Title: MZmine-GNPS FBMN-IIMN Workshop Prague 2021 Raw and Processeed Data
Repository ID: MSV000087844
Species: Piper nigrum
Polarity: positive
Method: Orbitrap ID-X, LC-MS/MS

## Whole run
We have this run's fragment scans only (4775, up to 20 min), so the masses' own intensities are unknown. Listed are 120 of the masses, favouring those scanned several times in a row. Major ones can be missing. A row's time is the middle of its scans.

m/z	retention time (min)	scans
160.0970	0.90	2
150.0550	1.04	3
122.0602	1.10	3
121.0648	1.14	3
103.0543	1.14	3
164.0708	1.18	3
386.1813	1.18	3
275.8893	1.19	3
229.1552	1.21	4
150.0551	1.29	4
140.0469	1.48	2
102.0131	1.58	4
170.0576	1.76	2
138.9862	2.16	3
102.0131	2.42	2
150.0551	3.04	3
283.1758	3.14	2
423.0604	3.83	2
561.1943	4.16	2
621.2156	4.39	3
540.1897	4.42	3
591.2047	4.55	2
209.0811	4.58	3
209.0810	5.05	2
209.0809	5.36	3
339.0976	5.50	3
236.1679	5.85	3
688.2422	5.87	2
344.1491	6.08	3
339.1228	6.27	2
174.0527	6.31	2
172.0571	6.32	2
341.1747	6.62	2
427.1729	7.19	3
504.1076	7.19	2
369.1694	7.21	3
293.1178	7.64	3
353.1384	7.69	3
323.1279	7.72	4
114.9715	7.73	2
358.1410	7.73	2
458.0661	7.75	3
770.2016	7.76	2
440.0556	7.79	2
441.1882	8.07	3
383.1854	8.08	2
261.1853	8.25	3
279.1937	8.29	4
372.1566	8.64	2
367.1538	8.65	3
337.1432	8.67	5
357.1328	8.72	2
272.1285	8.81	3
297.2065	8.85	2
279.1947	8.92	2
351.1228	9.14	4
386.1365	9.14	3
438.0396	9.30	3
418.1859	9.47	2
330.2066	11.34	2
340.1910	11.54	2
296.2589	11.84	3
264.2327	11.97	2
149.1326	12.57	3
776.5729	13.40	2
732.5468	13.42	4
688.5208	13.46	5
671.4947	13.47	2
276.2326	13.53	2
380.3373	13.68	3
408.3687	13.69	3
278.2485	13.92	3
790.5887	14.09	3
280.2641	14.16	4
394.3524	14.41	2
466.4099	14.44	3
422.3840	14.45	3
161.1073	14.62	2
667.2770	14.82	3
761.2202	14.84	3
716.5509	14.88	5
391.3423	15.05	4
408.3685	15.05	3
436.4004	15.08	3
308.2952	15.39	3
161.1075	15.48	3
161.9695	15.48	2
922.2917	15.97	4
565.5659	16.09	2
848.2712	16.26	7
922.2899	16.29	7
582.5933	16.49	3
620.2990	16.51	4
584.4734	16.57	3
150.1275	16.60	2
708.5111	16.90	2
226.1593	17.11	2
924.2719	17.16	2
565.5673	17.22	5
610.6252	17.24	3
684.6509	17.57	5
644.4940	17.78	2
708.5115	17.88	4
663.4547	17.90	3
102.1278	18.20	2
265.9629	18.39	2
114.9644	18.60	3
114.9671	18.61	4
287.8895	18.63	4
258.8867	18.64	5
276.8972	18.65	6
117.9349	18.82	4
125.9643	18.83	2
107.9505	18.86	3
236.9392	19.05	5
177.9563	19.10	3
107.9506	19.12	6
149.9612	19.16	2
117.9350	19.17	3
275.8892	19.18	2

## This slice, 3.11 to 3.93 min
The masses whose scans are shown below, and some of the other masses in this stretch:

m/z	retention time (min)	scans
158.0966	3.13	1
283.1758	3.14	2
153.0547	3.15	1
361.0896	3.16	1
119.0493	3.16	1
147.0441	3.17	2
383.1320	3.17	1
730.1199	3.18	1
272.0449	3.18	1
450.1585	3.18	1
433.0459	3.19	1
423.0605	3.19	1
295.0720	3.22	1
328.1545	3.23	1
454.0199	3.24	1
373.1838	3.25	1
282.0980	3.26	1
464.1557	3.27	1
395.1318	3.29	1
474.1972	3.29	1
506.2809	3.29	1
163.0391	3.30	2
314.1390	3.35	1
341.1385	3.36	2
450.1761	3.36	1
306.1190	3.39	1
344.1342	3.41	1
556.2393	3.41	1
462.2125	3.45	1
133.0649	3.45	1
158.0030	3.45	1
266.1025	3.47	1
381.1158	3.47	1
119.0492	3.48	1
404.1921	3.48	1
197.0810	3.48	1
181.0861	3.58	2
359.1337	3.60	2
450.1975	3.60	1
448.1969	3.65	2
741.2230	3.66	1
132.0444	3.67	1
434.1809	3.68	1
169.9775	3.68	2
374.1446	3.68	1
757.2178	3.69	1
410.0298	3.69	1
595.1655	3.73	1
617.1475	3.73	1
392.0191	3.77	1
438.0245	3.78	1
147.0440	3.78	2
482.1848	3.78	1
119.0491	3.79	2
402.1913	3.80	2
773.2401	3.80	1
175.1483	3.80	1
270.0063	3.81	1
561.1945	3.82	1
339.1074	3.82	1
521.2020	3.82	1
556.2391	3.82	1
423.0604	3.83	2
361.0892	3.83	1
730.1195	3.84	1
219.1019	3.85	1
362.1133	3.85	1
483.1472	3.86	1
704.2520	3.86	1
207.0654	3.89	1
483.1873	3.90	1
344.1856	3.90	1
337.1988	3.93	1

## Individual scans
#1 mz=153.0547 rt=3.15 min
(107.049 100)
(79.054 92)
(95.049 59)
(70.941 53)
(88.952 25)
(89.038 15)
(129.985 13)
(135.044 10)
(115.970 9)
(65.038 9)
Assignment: C8H9O3+; most likely C8H8O3 as [M+H]+. No structure assigned. Estimated probability 0.97.
Ranked candidates for C8H8O3 [M+H]+: 0.47 2',3'-Dihydroxyacetophenone, CC(=O)c1cccc(O)c1O; 0.16 2',4'-dihydroxyacetophenone, CC(=O)c1ccc(O)cc1O; 0.05 2,6-dihydroxyacetophenone, CC(=O)c1c(O)cccc1O; 0.04 3',4'-Dihydroxyacetophenone, CC(=O)c1ccc(O)c(O)c1; 0.04 5-acetyl-6-methylpyran-2-one, CC(=O)c1ccc(=O)oc1C; 0.24 other
Peak formulas, by exact mass: 135.044 C8H7O2+ (loss of H2O); 107.049 C7H7O+ (loss of CH2O2); 95.049 C6H7O+ (loss of C2H2O2); 89.038 C7H5+ (loss of CH2O2 + H2O); 79.054 C6H7+ (loss of C2H2O3); 65.038 C5H5+ (loss of C3H4O3)

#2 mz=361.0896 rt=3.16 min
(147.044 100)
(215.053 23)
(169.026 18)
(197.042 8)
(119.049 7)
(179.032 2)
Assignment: Formula C16H18O8, ion [M+Na]+. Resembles 1,3,4-trihydroxy-5-[(E)-3-(4-hydroxyphenyl)prop-2-enoyl]oxycyclohexane-1-carboxylic acid (O=C(C=Cc1ccc(O)cc1)OC1CC(O)(C(=O)O)CC(O)C1O) but not peak for peak; possibly an isomer. Class: Organooxygen compounds.
Peak formulas, by exact mass: 215.053 C7H12NaO6+; 197.042 C7H10NaO5+; 169.026 C9H6NaO2+; 147.044 C9H7O2+; 119.049 C8H7O+

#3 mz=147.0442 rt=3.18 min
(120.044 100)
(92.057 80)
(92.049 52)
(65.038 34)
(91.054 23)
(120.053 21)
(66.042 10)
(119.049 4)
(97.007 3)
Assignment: Best ion formula, uncertain: C9H7O2+. May be an in-source fragment. Some main peaks are unassigned, so the spectrum may be mixed.

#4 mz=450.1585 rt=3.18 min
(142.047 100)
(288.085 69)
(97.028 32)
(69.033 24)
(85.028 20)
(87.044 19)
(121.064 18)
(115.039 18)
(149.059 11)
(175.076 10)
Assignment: Fragments with one fitting formula: 121.064 C8H9O+, 115.039 C5H7O3+, 97.028 C5H5O2+, 87.044 C4H7O2+, 85.028 C4H5O2+, 69.033 C4H5O+. No formula scored well. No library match.

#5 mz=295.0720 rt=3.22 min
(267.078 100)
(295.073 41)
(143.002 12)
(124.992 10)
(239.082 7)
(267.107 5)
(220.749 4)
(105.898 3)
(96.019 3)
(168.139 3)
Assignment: Best ion formula, uncertain: C16H11N2O4+. This ion alone may not settle the call.

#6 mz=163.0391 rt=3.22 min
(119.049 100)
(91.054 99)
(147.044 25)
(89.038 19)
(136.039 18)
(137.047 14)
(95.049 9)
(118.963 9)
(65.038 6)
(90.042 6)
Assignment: Composition C9H7O3+; not identified further. Estimated probability 0.99.
Peak formulas, by exact mass: 119.049 C8H7O+ (loss of CO2); 91.054 C7H7+ (loss of C2O3); 89.038 C7H5+ (loss of C2H2O3); 65.038 C5H5+ (loss of C4H2O3)

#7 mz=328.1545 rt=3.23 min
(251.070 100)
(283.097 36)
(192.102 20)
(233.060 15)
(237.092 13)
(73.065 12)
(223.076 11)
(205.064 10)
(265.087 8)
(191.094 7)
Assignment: Composition C19H22NO4+; not identified further. Estimated probability 1.00.
Peak formulas, by exact mass: 251.070 C16H11O3+; 192.102 C11H14NO2+; 73.065 C4H9O+

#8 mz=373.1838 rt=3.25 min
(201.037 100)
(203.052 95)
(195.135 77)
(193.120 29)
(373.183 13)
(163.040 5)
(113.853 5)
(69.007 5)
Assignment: C16H30NaO8+; most likely C16H30O8 as [M+Na]+. No structure assigned. Estimated probability 1.00. Class: Fatty Acyls.
Peak formulas, by exact mass: 373.183 C16H30NaO8+ precursor; 203.052 C6H12NaO6+; 201.037 C6H10NaO6+; 195.135 C10H20NaO2+; 193.120 C10H18NaO2+

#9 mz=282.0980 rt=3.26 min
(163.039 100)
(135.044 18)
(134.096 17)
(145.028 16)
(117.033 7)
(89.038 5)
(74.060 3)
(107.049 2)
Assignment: C13H16NO6+; most likely C13H15NO6 as [M+H]+. No structure assigned. Estimated probability 0.94.
Ranked candidates for C13H15NO6 [M+H]+: 0.11 O-Caffeoylhomoserine, NC(CCOC(=O)C=Cc1ccc(O)c(O)c1)C(=O)O; 0.05 CC(O)C(NC(=O)C=Cc1ccc(O)c(O)c1)C(=O)O (in silico); 0.84 other
Peak formulas, by exact mass: 163.039 C9H7O3+; 145.028 C9H5O2+; 135.044 C8H7O2+; 134.096 C9H12N+; 117.033 C8H5O+; 89.038 C7H5+

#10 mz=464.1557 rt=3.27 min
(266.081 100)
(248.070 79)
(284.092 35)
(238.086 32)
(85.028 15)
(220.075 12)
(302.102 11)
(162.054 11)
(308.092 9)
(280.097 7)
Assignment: C22H26NO10+; most likely C22H25NO10 as [M+H]+. No structure assigned. Estimated probability 0.97.
Peak formulas, by exact mass: 302.102 C16H16NO5+; 280.097 C17H14NO3+; 266.081 C16H12NO3+; 248.070 C16H10NO2+; 238.086 C15H12NO2+; 220.075 C15H10NO+; 162.054 C9H8NO2+; 85.028 C4H5O2+

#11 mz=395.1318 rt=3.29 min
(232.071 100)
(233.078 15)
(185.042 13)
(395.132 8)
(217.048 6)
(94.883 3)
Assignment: [M+Na]+ of C17H24O9; probably Syringin, COc1cc(C=CCO)cc(OC)c1OC1OC(CO)C(O)C(O)C1O or a near isomer. Estimated probability 0.90. Class: Organooxygen compounds.
Peak formulas, by exact mass: 395.132 C17H24NaO9+ precursor; 233.078 C11H14NaO4+; 232.071 C11H13NaO4+•; 185.042 C6H10NaO5+

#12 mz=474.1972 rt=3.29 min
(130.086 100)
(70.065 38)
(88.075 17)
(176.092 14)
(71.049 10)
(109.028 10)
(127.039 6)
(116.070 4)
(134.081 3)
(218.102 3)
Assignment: Best ion formula, uncertain: C21H32NO11+. Estimated probability 0.73.
Peak formulas, by exact mass: 176.092 C7H14NO4+; 130.086 C6H12NO2+; 127.039 C6H7O3+; 109.028 C6H5O2+; 88.075 C4H10NO+; 71.049 C4H7O+; 70.065 C4H8N+

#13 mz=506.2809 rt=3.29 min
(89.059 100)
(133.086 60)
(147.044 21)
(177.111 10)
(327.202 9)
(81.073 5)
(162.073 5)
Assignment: C20H44NO13+; most likely C20H40O13 as [M+NH4]+. No structure assigned. Estimated probability 0.88. Class: Organooxygen compounds. A better scan would help confirm this.
Ranked candidates for C20H40O13 [M+NH4]+: 0.16 OCCOCCOCCOCCOCCOCCOCCOC1OC(CO)C(O)C(O)C1O (in silico); 0.84 other
Peak formulas, by exact mass: 327.202 C14H31O8+; 177.111 C8H17O4+; 147.044 C9H7O2+; 133.086 C6H13O3+; 89.059 C4H9O2+

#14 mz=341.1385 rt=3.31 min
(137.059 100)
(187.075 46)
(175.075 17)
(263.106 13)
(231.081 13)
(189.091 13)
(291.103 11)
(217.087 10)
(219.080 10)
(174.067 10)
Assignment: Composition C20H21O5+; not identified further. Estimated probability 1.00.
Peak formulas, by exact mass: 263.106 C18H15O2+ (loss of C2H6O3); 231.081 C17H11O+; 219.080 C16H11O+; 189.091 C12H13O2+; 187.075 C12H11O2+; 175.075 C11H11O2+; 137.059 C8H9O2+

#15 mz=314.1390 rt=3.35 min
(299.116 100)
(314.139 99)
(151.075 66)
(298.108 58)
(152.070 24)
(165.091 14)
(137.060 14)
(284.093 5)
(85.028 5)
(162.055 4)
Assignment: C18H20NO4+; most likely C18H19NO4 as [M+H]+. No structure assigned. Estimated probability 0.72.
Peak formulas, by exact mass: 314.139 C18H20NO4+ precursor; 299.116 C17H17NO4+•; 298.108 C17H16NO4+ (loss of CH4); 165.091 C10H13O2+; 162.055 C9H8NO2+; 152.070 C8H10NO2+; 151.075 C9H11O2+; 137.060 C8H9O2+; 85.028 C4H5O2+

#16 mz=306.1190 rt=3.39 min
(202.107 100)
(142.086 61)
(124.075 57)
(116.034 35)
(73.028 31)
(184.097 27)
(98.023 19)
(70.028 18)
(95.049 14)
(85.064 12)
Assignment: Composition C12H20NO8+; not identified further. Estimated probability 0.99. Class: Carboxylic acids and derivatives.
Peak formulas, by exact mass: 202.107 C9H16NO4+; 184.097 C9H14NO3+; 142.086 C7H12NO2+; 124.075 C7H10NO+; 116.034 C4H6NO3+; 98.023 C4H4NO2+; 95.049 C6H7O+; 85.064 C5H9O+; 73.028 C3H5O2+; 70.028 C3H4NO+

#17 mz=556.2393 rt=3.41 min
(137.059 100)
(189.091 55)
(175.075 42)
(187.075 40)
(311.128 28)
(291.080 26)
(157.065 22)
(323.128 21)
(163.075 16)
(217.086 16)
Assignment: [M+NH4]+ of C26H34O12; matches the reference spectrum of COc1cc(C(O)C2COC(c3ccc(OC4OC(CO)C(O)C(O)C4O)c(OC)c3)C2CO)ccc1O. A positional isomer or stereoisomer could give the same spectrum. Compound class: Lignans, neolignans and related compounds > Lignan glycosides.
Peak formulas, by exact mass: 217.086 C13H13O3+; 189.091 C12H13O2+; 187.075 C12H11O2+; 175.075 C11H11O2+; 163.075 C10H11O2+; 157.065 C11H9O+; 137.059 C8H9O2+

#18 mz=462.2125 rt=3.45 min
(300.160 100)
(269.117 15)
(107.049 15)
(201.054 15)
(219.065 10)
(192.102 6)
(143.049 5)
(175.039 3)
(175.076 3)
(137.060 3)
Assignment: C24H32NO8+; most likely C24H31NO8 as [M+H]+. No structure assigned. Estimated probability 0.97. Class: Isoquinolines and derivatives.
Peak formulas, by exact mass: 300.160 C18H22NO3+; 269.117 C17H17O3+; 219.065 C12H11O4+; 201.054 C12H9O3+; 192.102 C11H14NO2+; 143.049 C10H7O+; 107.049 C7H7O+

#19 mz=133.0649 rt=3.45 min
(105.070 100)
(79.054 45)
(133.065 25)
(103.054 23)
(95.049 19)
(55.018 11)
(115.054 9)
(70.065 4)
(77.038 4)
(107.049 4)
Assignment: Composition C9H9O+; not identified further. Estimated probability 1.00.
Peak formulas, by exact mass: 133.065 C9H9O+ precursor; 115.054 C9H7+ (loss of H2O); 105.070 C8H9+ (loss of CO); 103.054 C8H7+ (loss of CH2O); 95.049 C6H7O+ (loss of C3H2); 79.054 C6H7+ (loss of C3H2O); 77.038 C6H5+ (loss of C3H4O); 55.018 C3H3O+ (loss of C6H6)

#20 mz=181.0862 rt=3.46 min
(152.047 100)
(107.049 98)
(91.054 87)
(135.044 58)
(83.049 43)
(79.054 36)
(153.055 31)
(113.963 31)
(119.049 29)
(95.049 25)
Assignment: C10H13O3+; most likely C10H12O3 as [M+H]+. No structure assigned. Estimated probability 0.94.
Peak formulas, by exact mass: 153.055 C8H9O3+ (loss of C2H4); 152.047 C8H8O3+•; 135.044 C8H7O2+ (loss of C2H6O); 119.049 C8H7O+ (loss of C2H6O2); 107.049 C7H7O+ (loss of C3H6O2); 95.049 C6H7O+ (loss of C4H6O2); 91.054 C7H7+ (loss of C3H6O3); 83.049 C5H7O+ (loss of C5H6O2); 79.054 C6H7+

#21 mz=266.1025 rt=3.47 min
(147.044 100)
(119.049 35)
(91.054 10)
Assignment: Composition C13H16NO5+; not identified further. Estimated probability 0.99.
Peak formulas, by exact mass: 147.044 C9H7O2+; 119.049 C8H7O+; 91.054 C7H7+

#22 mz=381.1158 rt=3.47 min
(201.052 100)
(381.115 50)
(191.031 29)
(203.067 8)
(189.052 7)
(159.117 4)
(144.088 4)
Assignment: C16H22NaO9+; most likely C16H22O9 as [M+Na]+. No structure assigned. Estimated probability 0.72.
Peak formulas, by exact mass: 381.115 C16H22NaO9+ precursor; 203.067 C10H12NaO3+; 201.052 C10H10NaO3+; 191.031 C8H8NaO4+; 189.052 C9H10NaO3+

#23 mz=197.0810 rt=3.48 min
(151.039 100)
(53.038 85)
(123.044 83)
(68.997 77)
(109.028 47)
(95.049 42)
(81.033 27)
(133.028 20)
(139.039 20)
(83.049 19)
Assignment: Composition C10H13O4+; not identified further. Estimated probability 1.00.
Peak formulas, by exact mass: 151.039 C8H7O3+ (loss of C2H6O); 139.039 C7H7O3+ (loss of C3H6O); 133.028 C8H5O2+; 123.044 C7H7O2+ (loss of C3H6O2); 109.028 C6H5O2+ (loss of C4H8O2); 95.049 C6H7O+; 83.049 C5H7O+; 81.033 C5H5O+; 68.997 C3HO2+; 53.038 C4H5+

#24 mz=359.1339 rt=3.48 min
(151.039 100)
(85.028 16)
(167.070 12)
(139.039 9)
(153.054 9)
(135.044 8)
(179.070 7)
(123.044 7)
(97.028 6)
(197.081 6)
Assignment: C16H23O9+; most likely C16H22O9 as [M+H]+. No structure assigned. Estimated probability 0.80.
Ranked candidates for C16H22O9 [M+H]+: 0.38 sweroside, C=CC1C(OC2OC(CO)C(O)C(O)C2O)OC=C2C(=O)OCCC21; 0.62 other
Peak formulas, by exact mass: 197.081 C10H13O4+; 179.070 C10H11O3+; 167.070 C9H11O3+; 153.054 C8H9O3+; 151.039 C8H7O3+; 139.039 C7H7O3+; 135.044 C8H7O2+; 123.044 C7H7O2+; 97.028 C5H5O2+; 85.028 C4H5O2+

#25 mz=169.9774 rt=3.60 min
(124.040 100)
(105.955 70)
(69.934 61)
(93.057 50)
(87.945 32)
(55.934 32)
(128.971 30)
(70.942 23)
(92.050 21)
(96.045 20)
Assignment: Reads as inorganic or metal-containing ion. A better scan would help confirm this. Estimated probability 0.78.

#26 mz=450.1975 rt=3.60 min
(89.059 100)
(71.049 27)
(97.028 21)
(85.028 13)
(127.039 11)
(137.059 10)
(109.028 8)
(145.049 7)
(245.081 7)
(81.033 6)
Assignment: C19H32NO11+; most likely C19H28O11 as [M+NH4]+. No structure assigned. Estimated probability 0.99.
Peak formulas, by exact mass: 245.081 C14H13O4+; 145.049 C6H9O4+; 137.059 C8H9O2+; 127.039 C6H7O3+; 109.028 C6H5O2+; 97.028 C5H5O2+; 89.059 C4H9O2+; 85.028 C4H5O2+; 81.033 C5H5O+; 71.049 C4H7O+

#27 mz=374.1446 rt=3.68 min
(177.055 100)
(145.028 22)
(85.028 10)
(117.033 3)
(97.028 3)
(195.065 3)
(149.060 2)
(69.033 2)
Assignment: [M+NH4]+ of C16H20O9; a weak lead is COc1cc(C=CC(=O)O)ccc1OC1OC(CO)C(O)C(O)C1O or something close to it. Estimated probability 0.61. Class: Organooxygen compounds.
Peak formulas, by exact mass: 177.055 C10H9O3+; 145.028 C9H5O2+; 85.028 C4H5O2+

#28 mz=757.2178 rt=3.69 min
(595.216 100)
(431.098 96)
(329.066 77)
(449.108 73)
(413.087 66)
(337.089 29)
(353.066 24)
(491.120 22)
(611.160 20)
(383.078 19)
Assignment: Composition C33H41O20+; not identified further.

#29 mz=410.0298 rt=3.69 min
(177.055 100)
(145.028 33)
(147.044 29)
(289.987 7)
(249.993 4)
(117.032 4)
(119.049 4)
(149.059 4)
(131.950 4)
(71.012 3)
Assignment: Candidate ion formulas, none certain: C15H12N3O9S+ 0.35. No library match.

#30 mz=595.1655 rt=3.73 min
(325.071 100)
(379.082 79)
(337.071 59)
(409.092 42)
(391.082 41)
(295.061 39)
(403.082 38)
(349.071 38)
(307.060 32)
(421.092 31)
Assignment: C27H30O15, seen as [M+H]+. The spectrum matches Vicenin 2, O=c1cc(-c2ccc(O)cc2)oc2c(C3OC(CO)C(O)C(O)C3O)c(O)c(C3OC(CO)C(O)C(O)C3O)c(O)c12 (MSI level 2). Compound class: Flavonoids.
Peak formulas, by exact mass: 337.071 C19H13O6+; 325.071 C18H13O6+; 307.060 C18H11O5+

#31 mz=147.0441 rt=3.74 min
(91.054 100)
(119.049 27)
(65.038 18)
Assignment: Composition C9H7O2+; not identified further. Estimated probability 1.00.
Peak formulas, by exact mass: 119.049 C8H7O+ (loss of CO); 91.054 C7H7+ (loss of C2O2); 65.038 C5H5+ (loss of C4H2O2)

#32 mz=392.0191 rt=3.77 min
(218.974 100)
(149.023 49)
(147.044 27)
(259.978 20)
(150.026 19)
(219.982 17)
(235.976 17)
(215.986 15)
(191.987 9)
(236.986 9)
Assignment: Reads as inorganic or metal-containing ion. Estimated probability 0.80.

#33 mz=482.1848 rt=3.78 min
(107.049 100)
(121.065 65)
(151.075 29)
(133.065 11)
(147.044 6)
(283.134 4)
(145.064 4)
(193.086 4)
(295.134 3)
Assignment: Fragments with one fitting formula: 151.075 C9H11O2+, 121.065 C8H9O+, 107.049 C7H7O+. Candidate ion formulas, none certain: C26H29ClN3O4+ 0.22. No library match.

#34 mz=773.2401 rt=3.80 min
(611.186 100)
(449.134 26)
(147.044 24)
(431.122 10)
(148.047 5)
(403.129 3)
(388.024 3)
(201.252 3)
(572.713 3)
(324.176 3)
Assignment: Precursor loses C6H10O5 to 611.186, C12H20O10 to 449.134. No formula scored well. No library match.

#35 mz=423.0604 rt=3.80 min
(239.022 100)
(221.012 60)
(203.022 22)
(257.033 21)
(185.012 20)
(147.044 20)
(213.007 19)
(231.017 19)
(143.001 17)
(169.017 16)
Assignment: Candidate ion formulas, none certain: C16H15N4O8S+ 0.36. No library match.

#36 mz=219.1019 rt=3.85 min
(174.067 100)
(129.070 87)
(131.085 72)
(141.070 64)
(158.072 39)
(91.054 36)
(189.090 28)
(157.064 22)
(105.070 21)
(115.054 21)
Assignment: Composition C13H15O3+; not identified further. Estimated probability 1.00.
Peak formulas, by exact mass: 189.090 C12H13O2+ (loss of CH2O); 174.067 C11H10O2+•; 158.072 C11H10O+•; 157.064 C11H9O+ (loss of C2H6O2); 141.070 C11H9+ (loss of C2H6O3); 131.085 C10H11+ (loss of C3H4O3); 129.070 C10H9+ (loss of C3H6O3); 115.054 C9H7+; 105.070 C8H9+; 91.054 C7H7+

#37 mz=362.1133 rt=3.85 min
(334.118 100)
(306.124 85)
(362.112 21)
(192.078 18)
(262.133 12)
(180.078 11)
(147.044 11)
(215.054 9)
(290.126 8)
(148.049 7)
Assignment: Precursor loses CO to 334.118. Candidate ion formulas, none certain: C20H16N3O4+ 0.50; C16H22NNaO5P+ 0.43. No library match.

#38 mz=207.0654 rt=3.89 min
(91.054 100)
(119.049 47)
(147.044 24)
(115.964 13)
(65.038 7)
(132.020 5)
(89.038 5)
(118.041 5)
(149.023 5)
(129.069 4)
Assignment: Composition C11H11O4+; not identified further. Estimated probability 1.00. Class: Cinnamic acids and derivatives.
Peak formulas, by exact mass: 149.023 C8H5O3+ (loss of C3H6O); 147.044 C9H7O2+ (loss of C2H4O2); 129.069 C10H9+ (loss of CH2O4); 119.049 C8H7O+ (loss of C3H4O3); 91.054 C7H7+; 89.038 C7H5+; 65.038 C5H5+

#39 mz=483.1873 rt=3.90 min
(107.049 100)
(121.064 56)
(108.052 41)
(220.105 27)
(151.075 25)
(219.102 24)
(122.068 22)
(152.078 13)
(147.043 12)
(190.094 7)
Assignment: Fragments with one fitting formula: 121.064 C8H9O+, 107.049 C7H7O+. No formula scored well. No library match.

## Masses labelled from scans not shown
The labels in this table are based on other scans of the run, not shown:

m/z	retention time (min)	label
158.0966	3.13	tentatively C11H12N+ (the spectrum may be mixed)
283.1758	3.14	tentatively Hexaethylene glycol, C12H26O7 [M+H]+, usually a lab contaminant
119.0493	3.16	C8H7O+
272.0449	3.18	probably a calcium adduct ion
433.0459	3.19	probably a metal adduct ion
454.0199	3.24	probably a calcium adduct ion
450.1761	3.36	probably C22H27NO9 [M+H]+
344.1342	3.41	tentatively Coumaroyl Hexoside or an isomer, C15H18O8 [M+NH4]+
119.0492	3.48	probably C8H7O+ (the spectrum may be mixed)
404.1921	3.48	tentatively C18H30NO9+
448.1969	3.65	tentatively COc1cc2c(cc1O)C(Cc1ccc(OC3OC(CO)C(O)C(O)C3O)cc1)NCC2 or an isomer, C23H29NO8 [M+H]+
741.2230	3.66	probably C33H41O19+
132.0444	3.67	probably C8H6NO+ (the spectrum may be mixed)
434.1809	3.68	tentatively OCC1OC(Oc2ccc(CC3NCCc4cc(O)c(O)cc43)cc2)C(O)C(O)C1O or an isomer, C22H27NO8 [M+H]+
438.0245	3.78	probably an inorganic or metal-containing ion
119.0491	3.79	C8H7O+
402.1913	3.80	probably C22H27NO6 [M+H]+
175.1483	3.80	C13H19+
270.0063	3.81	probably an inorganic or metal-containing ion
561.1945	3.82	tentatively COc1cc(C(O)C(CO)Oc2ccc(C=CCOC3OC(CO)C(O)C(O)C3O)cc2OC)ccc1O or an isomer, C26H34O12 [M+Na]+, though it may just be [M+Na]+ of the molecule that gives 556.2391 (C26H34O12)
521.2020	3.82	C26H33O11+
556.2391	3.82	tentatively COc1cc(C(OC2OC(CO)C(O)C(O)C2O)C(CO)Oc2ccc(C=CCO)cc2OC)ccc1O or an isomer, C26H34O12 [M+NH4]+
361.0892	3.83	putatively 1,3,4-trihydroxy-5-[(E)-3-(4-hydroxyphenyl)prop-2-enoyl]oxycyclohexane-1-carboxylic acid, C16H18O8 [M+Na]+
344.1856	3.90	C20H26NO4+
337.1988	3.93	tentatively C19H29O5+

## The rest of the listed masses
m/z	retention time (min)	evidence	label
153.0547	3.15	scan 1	probably C8H8O3 [M+H]+
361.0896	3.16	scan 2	tentatively 1,3,4-trihydroxy-5-[(E)-3-(4-hydroxyphenyl)prop-2-enoyl]oxycyclohexane-1-carboxylic acid or an isomer, C16H18O8 [M+Na]+
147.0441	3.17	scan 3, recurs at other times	tentatively C9H7O2+ (the spectrum may be mixed) (perhaps background, or a peak's tail)
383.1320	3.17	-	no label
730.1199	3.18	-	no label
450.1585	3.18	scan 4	no label
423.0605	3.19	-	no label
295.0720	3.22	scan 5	tentatively C16H11N2O4+
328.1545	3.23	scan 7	C19H22NO4+
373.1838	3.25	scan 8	probably C16H30O8 [M+Na]+
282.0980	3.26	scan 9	probably C13H15NO6 [M+H]+
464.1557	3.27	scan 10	probably C22H25NO10 [M+H]+
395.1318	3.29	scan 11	likely Syringin or an isomer, C17H24O9 [M+Na]+
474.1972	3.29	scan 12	tentatively C21H32NO11+
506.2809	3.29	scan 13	probably C20H40O13 [M+NH4]+
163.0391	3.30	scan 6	C9H7O3+
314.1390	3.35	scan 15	probably C18H19NO4 [M+H]+
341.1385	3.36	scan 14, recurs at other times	C20H21O5+ (perhaps background, or a peak's tail)
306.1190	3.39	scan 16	C12H20NO8+
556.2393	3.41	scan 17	putatively COc1cc(C(O)C2COC(c3ccc(OC4OC(CO)C(O)C(O)C4O)c(OC)c3)C2CO)ccc1O or an isomer, C26H34O12 [M+NH4]+
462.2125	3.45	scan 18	probably C24H31NO8 [M+H]+
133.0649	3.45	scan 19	C9H9O+
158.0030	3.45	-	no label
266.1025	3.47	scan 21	C13H16NO5+
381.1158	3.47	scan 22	probably C16H22O9 [M+Na]+
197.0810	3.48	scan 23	C10H13O4+
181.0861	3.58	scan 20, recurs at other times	probably C10H12O3 [M+H]+ (perhaps background, or a peak's tail)
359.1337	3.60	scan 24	probably C16H22O9 [M+H]+
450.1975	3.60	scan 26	probably C19H28O11 [M+NH4]+
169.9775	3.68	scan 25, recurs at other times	probably an inorganic or metal-containing ion (perhaps background, or a peak's tail)
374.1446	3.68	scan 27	tentatively COc1cc(C=CC(=O)O)ccc1OC1OC(CO)C(O)C(O)C1O or an isomer, C16H20O9 [M+NH4]+
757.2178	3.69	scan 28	probably C33H41O20+
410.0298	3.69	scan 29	no label
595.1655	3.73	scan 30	putatively Vicenin 2, C27H30O15 [M+H]+
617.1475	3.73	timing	probably [M+Na]+ of the molecule that gives 595.1655 (putatively Vicenin 2)
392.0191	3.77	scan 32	probably an inorganic or metal-containing ion
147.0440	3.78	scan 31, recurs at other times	C9H7O2+ (perhaps background, or a peak's tail)
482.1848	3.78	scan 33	no label
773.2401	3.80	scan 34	no label
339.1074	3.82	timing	probably [M+H]+ of the molecule that gives 361.0892 (C16H18O8)
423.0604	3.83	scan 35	no label
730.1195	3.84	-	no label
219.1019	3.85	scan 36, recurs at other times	C13H15O3+ (perhaps background, or a peak's tail)
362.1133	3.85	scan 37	no label
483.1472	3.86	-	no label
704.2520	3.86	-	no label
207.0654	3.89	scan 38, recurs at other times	C11H11O4+ (perhaps background, or a peak's tail)
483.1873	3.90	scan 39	no label

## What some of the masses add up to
- At 3.73 min, 2 masses probably come from one molecule, putatively Vicenin 2 (C27H30O15): 595.1655 [M+H]+ and 617.1475 [M+Na]+.
- At 3.83 min, 2 masses probably come from one molecule, putatively 1,3,4-trihydroxy-5-[(E)-3-(4-hydroxyphenyl)prop-2-enoyl]oxycyclohexane-1-carboxylic acid (C16H18O8): 361.0892 [M+Na]+ and 339.1074 [M+H]+.